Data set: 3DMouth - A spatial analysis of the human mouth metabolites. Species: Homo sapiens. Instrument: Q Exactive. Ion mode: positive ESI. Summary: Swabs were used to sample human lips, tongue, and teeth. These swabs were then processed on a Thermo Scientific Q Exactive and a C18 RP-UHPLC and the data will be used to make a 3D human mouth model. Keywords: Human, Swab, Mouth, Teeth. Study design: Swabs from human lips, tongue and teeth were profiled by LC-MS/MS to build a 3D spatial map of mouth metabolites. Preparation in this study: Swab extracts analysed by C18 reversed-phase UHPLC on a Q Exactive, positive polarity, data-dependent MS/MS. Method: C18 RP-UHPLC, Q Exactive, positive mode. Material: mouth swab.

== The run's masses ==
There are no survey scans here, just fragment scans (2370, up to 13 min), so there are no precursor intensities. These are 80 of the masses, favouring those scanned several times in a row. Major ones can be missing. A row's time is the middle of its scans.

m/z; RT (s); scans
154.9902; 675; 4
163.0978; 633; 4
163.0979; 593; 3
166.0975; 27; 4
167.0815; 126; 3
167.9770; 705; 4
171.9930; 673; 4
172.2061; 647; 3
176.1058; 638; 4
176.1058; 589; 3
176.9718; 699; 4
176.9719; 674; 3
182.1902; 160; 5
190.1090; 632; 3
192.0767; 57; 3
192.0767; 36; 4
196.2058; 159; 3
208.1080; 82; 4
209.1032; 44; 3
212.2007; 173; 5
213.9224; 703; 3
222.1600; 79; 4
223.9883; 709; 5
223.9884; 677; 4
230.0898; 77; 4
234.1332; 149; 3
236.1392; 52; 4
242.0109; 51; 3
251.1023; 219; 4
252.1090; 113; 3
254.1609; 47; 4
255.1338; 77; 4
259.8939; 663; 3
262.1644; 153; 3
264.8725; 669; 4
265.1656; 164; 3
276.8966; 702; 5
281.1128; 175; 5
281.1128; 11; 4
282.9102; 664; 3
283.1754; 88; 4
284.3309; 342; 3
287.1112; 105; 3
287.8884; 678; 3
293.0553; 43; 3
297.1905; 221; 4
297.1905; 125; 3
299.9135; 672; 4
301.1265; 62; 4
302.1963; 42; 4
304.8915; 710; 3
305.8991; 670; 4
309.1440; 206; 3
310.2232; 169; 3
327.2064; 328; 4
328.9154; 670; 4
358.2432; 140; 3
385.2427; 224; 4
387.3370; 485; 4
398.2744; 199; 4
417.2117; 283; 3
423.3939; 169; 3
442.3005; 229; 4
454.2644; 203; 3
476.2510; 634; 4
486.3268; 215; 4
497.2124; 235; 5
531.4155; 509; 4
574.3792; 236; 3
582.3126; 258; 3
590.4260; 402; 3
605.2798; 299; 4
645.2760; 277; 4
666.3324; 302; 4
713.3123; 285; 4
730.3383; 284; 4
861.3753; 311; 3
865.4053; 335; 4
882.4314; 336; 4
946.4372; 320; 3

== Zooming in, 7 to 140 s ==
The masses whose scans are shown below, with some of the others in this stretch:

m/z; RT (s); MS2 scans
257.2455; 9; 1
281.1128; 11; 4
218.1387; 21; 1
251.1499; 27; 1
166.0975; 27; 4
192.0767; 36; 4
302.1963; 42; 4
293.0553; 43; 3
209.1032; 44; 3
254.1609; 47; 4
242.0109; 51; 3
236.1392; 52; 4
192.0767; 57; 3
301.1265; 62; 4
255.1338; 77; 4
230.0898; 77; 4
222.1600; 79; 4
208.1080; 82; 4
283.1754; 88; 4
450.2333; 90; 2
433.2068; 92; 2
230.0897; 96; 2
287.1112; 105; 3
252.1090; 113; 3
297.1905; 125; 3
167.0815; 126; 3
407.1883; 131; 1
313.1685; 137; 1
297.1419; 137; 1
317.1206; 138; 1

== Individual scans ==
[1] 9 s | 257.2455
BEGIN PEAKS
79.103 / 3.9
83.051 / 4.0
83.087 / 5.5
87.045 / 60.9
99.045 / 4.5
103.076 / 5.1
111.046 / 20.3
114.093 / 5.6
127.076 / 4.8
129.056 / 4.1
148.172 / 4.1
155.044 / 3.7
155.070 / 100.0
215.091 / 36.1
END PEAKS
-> Likely inorganic or metal-containing ion. A better scan would help confirm this. Confidence 0.69.

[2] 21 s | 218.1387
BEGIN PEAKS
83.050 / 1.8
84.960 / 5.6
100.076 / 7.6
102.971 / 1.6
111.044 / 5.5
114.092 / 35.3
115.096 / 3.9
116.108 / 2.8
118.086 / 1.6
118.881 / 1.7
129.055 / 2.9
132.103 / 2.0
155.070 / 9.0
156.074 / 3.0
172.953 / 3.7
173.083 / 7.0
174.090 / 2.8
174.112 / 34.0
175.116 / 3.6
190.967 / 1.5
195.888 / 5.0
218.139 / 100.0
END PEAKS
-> The ion is C10H20NO4+. Confidence 1.00.

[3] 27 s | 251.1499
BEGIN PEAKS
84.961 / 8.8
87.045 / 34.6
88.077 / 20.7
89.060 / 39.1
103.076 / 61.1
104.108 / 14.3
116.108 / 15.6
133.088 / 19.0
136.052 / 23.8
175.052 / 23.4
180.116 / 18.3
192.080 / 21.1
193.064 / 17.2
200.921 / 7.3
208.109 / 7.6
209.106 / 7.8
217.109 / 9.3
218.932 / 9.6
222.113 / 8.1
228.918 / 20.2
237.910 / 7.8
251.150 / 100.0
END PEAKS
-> Fragments with one fitting formula: 104.108 C5H14NO+, 89.060 C4H9O2+, 88.077 C4H10NO+, 87.045 C4H7O2+. No formula scored well. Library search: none.

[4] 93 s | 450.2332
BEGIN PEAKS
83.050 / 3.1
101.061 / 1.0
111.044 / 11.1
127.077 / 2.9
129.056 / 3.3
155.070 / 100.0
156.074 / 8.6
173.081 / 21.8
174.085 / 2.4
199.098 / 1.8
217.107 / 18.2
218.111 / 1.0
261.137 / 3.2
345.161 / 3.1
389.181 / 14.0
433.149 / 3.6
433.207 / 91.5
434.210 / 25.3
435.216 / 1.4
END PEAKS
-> Losses from the precursor: NH3 to 433.207. Likely 1,4,7,14,17,20-hexaoxacyclohexacosane-8,13,21,26-tetrone, O=C1CCCCC(=O)OCCOCCOC(=O)CCCCC(=O)OCCOCCO1 (C20H32O10, [M+NH4]+). Confidence 0.74. Likely class: Carboxylic acids and derivatives.
Candidates for C20H32O10 [M+NH4]+, with the chance of each: 1,4,7,14,17,20-hexaoxacyclohexacosane-8,13,21,26-tetrone, O=C1CCCCC(=O)OCCOCCOC(=O)CCCCC(=O)OCCOCCO1: 0.74; not listed: 0.26

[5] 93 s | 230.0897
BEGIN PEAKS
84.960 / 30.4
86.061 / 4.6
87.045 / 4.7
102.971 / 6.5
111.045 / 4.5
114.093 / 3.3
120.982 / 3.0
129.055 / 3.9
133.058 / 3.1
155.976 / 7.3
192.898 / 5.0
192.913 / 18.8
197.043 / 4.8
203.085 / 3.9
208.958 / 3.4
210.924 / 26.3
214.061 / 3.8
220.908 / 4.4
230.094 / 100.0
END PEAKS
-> The ion is C10H13N3NaO2+. Another ion of the same compound would help confirm this.

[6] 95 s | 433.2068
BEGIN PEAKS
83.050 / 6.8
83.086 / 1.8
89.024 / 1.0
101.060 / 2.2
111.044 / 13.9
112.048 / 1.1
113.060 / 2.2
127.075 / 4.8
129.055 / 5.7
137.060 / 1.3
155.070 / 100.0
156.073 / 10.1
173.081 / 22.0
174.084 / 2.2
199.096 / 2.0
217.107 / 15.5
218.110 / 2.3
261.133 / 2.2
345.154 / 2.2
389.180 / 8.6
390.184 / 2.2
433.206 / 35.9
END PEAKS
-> [M+H]+ of C20H32O10; best candidate, uncertain: 1,4,7,14,17,20-hexaoxacyclohexacosane-8,13,21,26-tetrone, O=C1CCCCC(=O)OCCOCCOC(=O)CCCCC(=O)OCCOCCO1. Confidence 0.67.
Candidates for C20H32O10 [M+H]+, with the chance of each: 1,4,7,14,17,20-hexaoxacyclohexacosane-8,13,21,26-tetrone, O=C1CCCCC(=O)OCCOCCOC(=O)CCCCC(=O)OCCOCCO1: 0.67; not listed: 0.33

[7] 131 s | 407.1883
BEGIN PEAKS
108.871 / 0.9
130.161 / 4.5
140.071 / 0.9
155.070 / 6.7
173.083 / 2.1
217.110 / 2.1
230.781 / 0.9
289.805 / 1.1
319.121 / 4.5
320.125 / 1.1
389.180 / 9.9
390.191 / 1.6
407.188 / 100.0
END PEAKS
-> Losses from the precursor: H2O to 389.180. C18H31O10+; most likely C18H30O10 as [M+H]+. No structure assigned. Confidence 0.90. Likely class: Carboxylic acids and derivatives. A better scan would help confirm this.

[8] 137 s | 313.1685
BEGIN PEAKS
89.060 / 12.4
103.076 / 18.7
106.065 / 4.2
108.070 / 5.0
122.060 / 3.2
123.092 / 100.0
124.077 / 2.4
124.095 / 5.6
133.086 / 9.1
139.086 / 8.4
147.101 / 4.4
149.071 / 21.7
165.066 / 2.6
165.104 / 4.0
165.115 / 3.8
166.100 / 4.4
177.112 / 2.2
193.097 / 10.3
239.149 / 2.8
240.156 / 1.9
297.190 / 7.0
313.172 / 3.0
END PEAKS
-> Fragments with one fitting formula: 89.060 C4H9O2+. Tentative formulas, best first: C15H26N2O3P+ 0.30. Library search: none.

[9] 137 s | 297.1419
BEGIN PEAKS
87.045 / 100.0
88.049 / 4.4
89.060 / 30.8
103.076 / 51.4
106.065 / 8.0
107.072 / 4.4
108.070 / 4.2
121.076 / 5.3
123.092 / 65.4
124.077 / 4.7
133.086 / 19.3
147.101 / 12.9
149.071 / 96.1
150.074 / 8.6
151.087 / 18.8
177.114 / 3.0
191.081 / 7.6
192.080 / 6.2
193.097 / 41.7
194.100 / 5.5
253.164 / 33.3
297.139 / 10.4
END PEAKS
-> Fragments with one fitting formula: 89.060 C4H9O2+, 87.045 C4H7O2+. No formula scored well. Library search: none.

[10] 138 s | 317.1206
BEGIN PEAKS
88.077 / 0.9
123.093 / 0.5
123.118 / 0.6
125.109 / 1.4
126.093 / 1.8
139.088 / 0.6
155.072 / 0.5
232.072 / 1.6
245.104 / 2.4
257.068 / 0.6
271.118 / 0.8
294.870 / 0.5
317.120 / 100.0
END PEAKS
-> Losses from the precursor: CH2O2 to 271.118. Ion formula probably C12H22NaO8+. A better scan would help confirm this.

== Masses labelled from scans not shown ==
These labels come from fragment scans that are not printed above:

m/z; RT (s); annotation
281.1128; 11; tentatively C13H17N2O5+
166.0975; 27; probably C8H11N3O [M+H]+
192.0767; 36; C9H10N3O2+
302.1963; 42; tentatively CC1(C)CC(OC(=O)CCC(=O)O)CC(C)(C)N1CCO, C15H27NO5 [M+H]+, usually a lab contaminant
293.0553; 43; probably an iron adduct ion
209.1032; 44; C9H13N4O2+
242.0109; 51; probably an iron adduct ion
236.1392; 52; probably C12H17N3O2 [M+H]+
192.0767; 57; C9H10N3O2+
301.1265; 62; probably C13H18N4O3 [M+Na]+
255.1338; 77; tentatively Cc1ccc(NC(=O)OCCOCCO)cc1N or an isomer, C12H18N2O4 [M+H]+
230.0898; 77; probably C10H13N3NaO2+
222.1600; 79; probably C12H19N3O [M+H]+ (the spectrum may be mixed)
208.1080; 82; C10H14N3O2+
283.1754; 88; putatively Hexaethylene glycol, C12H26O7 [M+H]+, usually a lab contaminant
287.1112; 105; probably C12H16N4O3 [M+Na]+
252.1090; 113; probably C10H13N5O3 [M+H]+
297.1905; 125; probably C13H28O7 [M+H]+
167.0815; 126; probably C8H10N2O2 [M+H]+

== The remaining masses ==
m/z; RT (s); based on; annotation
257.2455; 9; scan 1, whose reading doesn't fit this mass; unknown
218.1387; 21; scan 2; C10H20NO4+
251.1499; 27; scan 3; unknown
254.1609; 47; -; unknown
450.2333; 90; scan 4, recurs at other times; likely 1,4,7,14,17,20-hexaoxacyclohexacosane-8,13,21,26-tetrone, C20H32O10 [M+NH4]+, usually a lab contaminant (perhaps background, or a peak's tail)
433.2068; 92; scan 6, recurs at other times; tentatively 1,4,7,14,17,20-hexaoxacyclohexacosane-8,13,21,26-tetrone, C20H32O10 [M+H]+, usually a lab contaminant (perhaps background, or a peak's tail)
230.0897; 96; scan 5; probably C10H13N3NaO2+
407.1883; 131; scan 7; probably C18H30O10 [M+H]+
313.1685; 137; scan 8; unknown
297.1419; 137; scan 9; unknown
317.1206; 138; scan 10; tentatively C12H22NaO8+